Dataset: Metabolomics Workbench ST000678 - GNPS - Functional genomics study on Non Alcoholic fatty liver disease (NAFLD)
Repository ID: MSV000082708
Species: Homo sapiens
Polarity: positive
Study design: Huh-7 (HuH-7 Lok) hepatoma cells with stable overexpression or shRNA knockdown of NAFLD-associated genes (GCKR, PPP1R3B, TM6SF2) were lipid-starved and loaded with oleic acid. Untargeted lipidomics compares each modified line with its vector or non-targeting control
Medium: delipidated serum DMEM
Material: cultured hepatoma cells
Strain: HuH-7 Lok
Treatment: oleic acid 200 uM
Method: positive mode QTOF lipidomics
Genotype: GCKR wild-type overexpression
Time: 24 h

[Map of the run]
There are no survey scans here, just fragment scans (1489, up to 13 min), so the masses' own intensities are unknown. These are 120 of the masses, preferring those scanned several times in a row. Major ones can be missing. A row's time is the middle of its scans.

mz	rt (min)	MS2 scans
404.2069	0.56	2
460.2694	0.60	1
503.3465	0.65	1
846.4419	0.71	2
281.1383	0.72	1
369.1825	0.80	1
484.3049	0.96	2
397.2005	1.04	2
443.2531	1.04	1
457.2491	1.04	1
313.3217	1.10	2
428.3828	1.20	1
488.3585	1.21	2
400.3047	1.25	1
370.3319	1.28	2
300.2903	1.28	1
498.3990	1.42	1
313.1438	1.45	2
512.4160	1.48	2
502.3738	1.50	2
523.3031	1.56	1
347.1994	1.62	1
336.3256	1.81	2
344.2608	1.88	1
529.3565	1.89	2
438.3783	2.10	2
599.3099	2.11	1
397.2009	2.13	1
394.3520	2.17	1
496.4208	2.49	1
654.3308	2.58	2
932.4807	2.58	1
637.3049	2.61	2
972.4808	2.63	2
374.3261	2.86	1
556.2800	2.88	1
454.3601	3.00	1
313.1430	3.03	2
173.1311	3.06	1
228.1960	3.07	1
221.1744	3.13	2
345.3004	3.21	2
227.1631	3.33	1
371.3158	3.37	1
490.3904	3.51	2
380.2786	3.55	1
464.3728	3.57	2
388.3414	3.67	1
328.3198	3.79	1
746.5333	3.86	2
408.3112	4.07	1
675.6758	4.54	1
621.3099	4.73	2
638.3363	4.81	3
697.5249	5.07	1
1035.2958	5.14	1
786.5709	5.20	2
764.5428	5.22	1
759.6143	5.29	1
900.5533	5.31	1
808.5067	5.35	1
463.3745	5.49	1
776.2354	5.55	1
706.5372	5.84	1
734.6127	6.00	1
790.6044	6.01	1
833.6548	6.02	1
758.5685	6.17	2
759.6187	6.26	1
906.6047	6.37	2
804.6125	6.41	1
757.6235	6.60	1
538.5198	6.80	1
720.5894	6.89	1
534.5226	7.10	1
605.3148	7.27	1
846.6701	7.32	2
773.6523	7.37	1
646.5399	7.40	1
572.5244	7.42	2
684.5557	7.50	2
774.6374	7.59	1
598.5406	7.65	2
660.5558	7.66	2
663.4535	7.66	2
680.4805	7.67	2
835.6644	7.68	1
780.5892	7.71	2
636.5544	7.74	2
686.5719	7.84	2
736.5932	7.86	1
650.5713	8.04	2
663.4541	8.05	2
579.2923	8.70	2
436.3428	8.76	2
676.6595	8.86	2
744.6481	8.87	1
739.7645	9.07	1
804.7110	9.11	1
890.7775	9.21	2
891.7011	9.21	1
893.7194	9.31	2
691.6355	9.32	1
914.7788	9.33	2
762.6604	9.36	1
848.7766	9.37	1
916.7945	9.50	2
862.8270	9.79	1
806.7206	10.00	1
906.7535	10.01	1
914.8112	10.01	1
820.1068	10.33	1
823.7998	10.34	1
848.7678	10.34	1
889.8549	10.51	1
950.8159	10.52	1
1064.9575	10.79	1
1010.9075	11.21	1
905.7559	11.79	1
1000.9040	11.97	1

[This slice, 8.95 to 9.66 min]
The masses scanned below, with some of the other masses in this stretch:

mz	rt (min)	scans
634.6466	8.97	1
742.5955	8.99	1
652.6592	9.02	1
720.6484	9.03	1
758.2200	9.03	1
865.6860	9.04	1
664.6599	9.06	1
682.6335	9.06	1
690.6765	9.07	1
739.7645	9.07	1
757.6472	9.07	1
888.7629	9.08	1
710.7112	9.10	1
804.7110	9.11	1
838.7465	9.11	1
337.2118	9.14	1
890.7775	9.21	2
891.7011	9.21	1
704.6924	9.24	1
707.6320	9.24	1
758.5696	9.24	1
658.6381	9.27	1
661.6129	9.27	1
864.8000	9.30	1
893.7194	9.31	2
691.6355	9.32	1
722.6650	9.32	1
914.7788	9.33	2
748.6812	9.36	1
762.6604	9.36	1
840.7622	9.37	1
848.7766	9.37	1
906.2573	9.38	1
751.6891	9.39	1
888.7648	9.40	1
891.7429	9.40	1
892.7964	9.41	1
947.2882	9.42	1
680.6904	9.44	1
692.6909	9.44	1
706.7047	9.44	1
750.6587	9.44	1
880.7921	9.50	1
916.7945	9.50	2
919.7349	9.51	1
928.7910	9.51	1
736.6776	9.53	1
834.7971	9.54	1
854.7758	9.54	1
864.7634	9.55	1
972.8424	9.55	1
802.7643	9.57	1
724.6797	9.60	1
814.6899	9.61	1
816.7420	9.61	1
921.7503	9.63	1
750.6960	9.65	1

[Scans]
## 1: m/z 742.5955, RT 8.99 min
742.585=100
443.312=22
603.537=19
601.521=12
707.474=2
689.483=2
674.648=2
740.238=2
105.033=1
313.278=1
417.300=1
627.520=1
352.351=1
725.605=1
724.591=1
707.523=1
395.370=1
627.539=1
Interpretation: C46H80NO6+; most likely C46H76O6 as [M+NH4]+. No structure assigned. (p = 0.75).
Possible structures for C46H76O6 [M+NH4]+ (probability): 1,3-bis[[(Z)-octadec-9-enoyl]oxy]propan-2-yl benzoate, CCCCCCCCC=CCCCCCCCC(=O)OCC(COC(=O)CCCCCCCC=CCCCCCCCC)OC(=O)c1ccccc1 0.14 | CCCCCCCCC=CCCCCCCCC(=O)OCC(COC(=O)c1ccccc1)OC(=O)CCCCCCCC=CCCCCCCCC (in silico) 0.13 | CCCCCCCCC=CCCCCCCCC(=O)OCC(COc1ccc(C=O)cc1)OC(=O)CCCCCCCC=CCCCCCCCC 0.05 | none of these 0.68
Assigned peaks: 603.537 C39H71O4+ | 601.521 C39H69O4+ | 417.300 C26H41O4+ | 105.033 C7H5O+

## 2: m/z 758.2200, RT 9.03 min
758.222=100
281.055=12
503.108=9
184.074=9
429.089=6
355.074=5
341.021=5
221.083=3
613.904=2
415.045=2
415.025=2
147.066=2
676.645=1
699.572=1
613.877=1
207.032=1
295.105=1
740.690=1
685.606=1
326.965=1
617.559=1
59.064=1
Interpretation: Reads as siloxane background ion. (p = 0.95)

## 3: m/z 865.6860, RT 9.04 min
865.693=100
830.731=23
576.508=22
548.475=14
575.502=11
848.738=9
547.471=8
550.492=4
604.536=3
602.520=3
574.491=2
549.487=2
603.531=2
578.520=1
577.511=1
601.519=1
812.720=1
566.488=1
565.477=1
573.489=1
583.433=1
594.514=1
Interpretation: Tentative composition C53H94NaO7+. Another ion of the same compound would help confirm this. (p = 0.76)

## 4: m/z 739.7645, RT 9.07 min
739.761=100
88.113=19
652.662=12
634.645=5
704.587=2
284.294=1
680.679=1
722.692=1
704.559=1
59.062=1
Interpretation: By mass alone: 88.113 C5H14N+. Candidate ion formulas, none certain: C47H99N2O3+, score 0.14. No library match.

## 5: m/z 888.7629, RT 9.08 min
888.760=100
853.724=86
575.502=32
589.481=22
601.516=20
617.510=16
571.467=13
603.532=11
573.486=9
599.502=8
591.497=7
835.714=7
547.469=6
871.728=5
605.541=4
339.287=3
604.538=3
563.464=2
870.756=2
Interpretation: C55H102NO7+; most likely C55H98O7 as [M+NH4]+. No structure assigned. (p = 0.94). Likely class: Glycerolipids.
Assigned peaks: 888.760 C55H102NO7+ (precursor) | 853.724 C55H97O6+ (loss of H2O + NH3) | 835.714 C55H95O5+ (loss of 2 H2O + NH3) | 617.510 C39H69O5+ | 603.532 C39H71O4+ | 601.516 C39H69O4+ | 599.502 C39H67O4+ | 591.497 C37H67O5+ | 589.481 C37H65O5+ | 575.502 C37H67O4+ | 573.486 C37H65O4+ | 547.469 C35H63O4+

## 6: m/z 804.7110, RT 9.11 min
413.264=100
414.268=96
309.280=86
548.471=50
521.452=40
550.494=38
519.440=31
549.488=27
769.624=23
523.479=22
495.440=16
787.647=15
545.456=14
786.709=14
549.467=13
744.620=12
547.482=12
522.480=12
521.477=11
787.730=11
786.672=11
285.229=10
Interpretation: Tentative composition C50H94NO6+.

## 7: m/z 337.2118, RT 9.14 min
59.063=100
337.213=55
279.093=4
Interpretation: Tentative composition C18H29N2O4+. Some main peaks are unassigned, so the spectrum may be mixed.

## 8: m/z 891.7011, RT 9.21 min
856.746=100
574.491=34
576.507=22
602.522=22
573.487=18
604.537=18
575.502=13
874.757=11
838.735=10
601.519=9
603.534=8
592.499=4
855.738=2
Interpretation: Tentative composition C55H96NaO7+. (p = 0.87) Likely class: Glycerolipids. Another ion of the same compound would help confirm this.

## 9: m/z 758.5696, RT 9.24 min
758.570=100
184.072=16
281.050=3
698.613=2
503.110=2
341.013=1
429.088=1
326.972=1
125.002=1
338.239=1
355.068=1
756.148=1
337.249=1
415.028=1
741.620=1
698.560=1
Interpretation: PC 34:2, C42H80NO8P, [M+H]+; phosphatidylcholine by its class-specific fragments. Only the total of carbons and double bonds is known.
Assigned peaks: 758.570 C42H81NO8P+ (precursor) | 337.249 C17H38O4P+

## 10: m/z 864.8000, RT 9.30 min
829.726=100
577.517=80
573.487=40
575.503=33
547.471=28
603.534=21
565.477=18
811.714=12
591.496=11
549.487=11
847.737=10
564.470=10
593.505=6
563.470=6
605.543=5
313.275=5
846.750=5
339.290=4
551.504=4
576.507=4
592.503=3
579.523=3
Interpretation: Tentative composition C54H106NO6+. This spectrum alone may not be enough to confirm it. Some main peaks are unassigned, so the spectrum may be mixed.

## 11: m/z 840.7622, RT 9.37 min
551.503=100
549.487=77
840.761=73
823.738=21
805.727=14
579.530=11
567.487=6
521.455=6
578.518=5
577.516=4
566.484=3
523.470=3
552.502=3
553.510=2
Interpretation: Losses from the precursor: NH3 to 823.738, H2O + NH3 to 805.727. No confident formula. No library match.

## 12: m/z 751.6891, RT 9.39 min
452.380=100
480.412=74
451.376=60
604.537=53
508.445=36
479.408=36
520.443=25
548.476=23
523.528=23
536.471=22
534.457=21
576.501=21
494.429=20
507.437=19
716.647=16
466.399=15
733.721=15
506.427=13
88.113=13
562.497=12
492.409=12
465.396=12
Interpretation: Tentative composition C46H91N2O5+. Another ion of the same compound would help confirm this.

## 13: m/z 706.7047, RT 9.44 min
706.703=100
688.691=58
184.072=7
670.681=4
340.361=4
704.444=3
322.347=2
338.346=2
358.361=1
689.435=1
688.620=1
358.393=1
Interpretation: Tentative composition C46H92NO3+. A better scan would help confirm this.

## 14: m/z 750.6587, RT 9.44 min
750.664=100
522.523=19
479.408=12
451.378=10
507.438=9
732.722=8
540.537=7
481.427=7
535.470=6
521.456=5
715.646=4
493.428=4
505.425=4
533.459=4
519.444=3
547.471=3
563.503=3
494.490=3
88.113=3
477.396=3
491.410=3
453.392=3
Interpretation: Ion formula C46H88NO6+; adduct and structure open. (p = 0.99). Likely class: Glycerolipids.
Assigned peaks: 750.664 C46H88NO6+ (precursor) | 715.646 C46H85NO4+• | 563.503 C36H67O4+ | 547.471 C35H63O4+ | 540.537 C34H70NO3+ | 535.470 C34H63O4+ | 533.459 C34H61O4+ | 522.523 C34H68NO2+ | 521.456 C33H61O4+ | 519.444 C33H59O4+ | 507.438 C32H59O4+ | 505.425 C32H57O4+ | 494.490 C32H64NO2+ | 493.428 C31H57O4+ | 491.410 C31H55O4+ | 481.427 C30H57O4+ | 479.408 C30H55O4+ | 477.396 C30H53O4+ | 453.392 C28H53O4+ | 451.378 C28H51O4+

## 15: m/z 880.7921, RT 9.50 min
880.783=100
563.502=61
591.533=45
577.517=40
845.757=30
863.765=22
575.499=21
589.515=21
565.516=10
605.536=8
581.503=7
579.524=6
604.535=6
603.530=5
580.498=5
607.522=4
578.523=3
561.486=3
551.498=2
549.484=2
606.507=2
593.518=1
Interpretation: Losses from the precursor: NH3 to 863.765, H2O + NH3 to 845.757. No confident formula. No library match.

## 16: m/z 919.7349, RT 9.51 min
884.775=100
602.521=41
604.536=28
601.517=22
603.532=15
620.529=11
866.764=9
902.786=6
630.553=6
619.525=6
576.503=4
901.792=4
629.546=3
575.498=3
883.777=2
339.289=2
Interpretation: Ion formula C57H100NaO7+; adduct and structure open. Another ion of the same compound would help confirm this.

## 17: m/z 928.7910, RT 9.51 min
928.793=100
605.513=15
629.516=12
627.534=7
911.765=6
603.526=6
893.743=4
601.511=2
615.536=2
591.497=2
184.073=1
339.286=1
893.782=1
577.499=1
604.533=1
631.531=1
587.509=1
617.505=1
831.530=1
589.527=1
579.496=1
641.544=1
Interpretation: Losses from the precursor: NH3 to 911.765. No confident formula. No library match. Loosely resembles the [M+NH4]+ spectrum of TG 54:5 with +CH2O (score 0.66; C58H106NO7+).

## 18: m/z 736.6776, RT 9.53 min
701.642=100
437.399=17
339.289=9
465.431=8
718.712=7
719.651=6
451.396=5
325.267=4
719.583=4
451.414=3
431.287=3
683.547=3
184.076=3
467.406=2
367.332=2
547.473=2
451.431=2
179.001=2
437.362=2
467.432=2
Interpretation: C46H90NO5+; most likely C46H86O5 as [M+NH4]+. No structure assigned. (p = 0.94). Likely class: Glycerolipids.
Assigned peaks: 719.651 C46H87O5+ (loss of NH3) | 701.642 C46H85O4+ (loss of H2O + NH3) | 465.431 C30H57O3+ | 437.399 C28H53O3+ | 339.289 C21H39O3+

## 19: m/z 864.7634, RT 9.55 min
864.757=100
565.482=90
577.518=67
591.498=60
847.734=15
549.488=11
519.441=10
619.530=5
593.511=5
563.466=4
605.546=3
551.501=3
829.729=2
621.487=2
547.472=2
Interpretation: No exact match. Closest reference: TG 50:2 ([M+NH4]+ 848.7702), shifted by +15.9949 (+O). Formula C53H98O7, [M+NH4]+. Treat the relationship as a lead only.
Assigned peaks: 864.757 C53H102NO7+ (precursor) | 847.734 C53H99O7+ (loss of NH3) | 619.530 C39H71O5+ | 593.511 C37H69O5+ | 591.498 C37H67O5+ | 577.518 C37H69O4+ | 565.482 C35H65O5+ | 563.466 C35H63O5+ | 549.488 C35H65O4+ | 547.472 C35H63O4+

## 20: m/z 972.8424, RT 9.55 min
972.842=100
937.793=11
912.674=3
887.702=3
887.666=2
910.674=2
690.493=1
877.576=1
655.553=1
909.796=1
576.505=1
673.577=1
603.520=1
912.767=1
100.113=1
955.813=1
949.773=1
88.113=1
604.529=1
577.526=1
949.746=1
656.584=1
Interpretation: By mass alone: 100.113 C6H14N+, 88.113 C5H14N+. No confident formula. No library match.

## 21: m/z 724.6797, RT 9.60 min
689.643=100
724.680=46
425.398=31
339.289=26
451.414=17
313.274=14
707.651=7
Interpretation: Fragments are those of a diacylglycerol. Mass fits DG 42:1, C45H86O5, as [M+NH4]+.
Assigned peaks: 724.680 C45H90NO5+ (precursor) | 707.651 C45H87O5+ (loss of NH3) | 689.643 C45H85O4+ (loss of H2O + NH3) | 451.414 C29H55O3+ | 425.398 C27H53O3+ | 339.289 C21H39O3+ | 313.274 C19H37O3+

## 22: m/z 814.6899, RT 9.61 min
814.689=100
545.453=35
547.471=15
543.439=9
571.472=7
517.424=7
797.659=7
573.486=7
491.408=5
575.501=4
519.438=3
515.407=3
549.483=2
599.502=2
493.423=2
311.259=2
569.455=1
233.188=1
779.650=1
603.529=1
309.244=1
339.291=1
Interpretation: Lipid: TG 48:5 (C51H88O6, [M+NH4]+).
Assigned peaks: 814.689 C51H92NO6+ (precursor) | 599.502 C39H67O4+ | 575.501 C37H67O4+ | 573.486 C37H65O4+ | 571.472 C37H63O4+ | 547.471 C35H63O4+ | 545.453 C35H61O4+ | 543.439 C35H59O4+ | 519.438 C33H59O4+ | 517.424 C33H57O4+ | 515.407 C33H55O4+ | 493.423 C31H57O4+ | 491.408 C31H55O4+ | 311.259 C19H35O3+

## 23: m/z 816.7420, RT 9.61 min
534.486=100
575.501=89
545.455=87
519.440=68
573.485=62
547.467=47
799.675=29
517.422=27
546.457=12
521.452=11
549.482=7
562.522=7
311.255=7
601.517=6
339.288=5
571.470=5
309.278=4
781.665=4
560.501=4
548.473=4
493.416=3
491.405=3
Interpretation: Tentative composition C52H98NO5+. (p = 0.56).
Assigned peaks: 601.517 C39H69O4+ | 575.501 C37H67O4+ | 573.485 C37H65O4+ | 562.522 C36H68NO3+ | 545.455 C35H61O4+ | 534.486 C34H64NO3+ | 519.440 C33H59O4+ | 517.422 C33H57O4+ | 339.288 C21H39O3+ | 309.278 C20H37O2+

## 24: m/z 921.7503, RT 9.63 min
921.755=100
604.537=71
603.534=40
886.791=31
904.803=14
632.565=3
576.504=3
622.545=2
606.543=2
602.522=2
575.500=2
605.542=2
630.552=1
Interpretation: Tentative composition C57H102NaO7+.

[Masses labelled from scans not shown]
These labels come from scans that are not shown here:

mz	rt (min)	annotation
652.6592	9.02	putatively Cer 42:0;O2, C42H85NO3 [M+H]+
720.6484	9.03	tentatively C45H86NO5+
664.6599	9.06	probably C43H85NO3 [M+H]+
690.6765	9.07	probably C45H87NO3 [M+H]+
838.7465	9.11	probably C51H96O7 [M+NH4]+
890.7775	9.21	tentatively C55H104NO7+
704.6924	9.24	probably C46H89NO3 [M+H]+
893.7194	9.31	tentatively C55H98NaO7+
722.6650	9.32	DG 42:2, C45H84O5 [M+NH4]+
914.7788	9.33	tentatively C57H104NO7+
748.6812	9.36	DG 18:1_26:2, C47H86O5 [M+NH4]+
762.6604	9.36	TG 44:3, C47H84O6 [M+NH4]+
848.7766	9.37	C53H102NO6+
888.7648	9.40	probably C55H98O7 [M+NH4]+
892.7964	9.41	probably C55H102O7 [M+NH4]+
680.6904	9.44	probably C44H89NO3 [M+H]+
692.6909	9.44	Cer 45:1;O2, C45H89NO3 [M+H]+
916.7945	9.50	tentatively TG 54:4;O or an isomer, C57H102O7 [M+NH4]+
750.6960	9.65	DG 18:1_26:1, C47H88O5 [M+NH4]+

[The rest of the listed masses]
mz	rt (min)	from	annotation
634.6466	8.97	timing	probably [M+H-H2O]+ of the molecule that gives 652.6592 (putatively Cer 42:0;O2)
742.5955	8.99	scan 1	probably C46H76O6 [M+NH4]+
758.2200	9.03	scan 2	probably a siloxane background ion
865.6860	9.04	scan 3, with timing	tentatively C53H94NaO7+, though it may just be [M+2Na-H]+ of the molecule that gives 838.7465 (C51H96O7)
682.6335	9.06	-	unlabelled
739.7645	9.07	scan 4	unlabelled
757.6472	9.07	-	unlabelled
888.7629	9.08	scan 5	probably C55H98O7 [M+NH4]+
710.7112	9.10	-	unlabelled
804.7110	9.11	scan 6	tentatively C50H94NO6+
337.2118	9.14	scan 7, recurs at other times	tentatively C18H29N2O4+ (the spectrum may be mixed) (perhaps background, or a peak's tail)
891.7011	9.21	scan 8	tentatively C55H96NaO7+
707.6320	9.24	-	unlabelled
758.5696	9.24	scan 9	PC 34:2, C42H80NO8P [M+H]+
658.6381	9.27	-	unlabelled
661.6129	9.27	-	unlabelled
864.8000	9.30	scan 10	tentatively C54H106NO6+ (the spectrum may be mixed)
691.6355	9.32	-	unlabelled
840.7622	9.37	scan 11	unlabelled
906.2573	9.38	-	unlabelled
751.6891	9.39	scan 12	tentatively C46H91N2O5+
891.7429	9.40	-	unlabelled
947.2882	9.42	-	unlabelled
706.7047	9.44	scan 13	tentatively C46H92NO3+
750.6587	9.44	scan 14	C46H88NO6+
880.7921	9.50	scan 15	unlabelled
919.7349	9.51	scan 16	probably C57H100NaO7+
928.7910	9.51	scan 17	unlabelled
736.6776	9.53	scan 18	probably C46H86O5 [M+NH4]+
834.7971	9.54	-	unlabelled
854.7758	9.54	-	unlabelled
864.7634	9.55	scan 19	probably C53H98O7 [M+NH4]+
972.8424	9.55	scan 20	unlabelled
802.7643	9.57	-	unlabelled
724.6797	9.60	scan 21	DG 42:1, C45H86O5 [M+NH4]+
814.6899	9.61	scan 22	TG 48:5, C51H88O6 [M+NH4]+
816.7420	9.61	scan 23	tentatively C52H98NO5+
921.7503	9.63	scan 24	tentatively C57H102NaO7+

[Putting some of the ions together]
- At 9.02 min, 2 masses probably come from one molecule, putatively Cer 42:0;O2 (C42H85NO3): 652.6592 [M+H]+ and 634.6466 [M+H-H2O]+.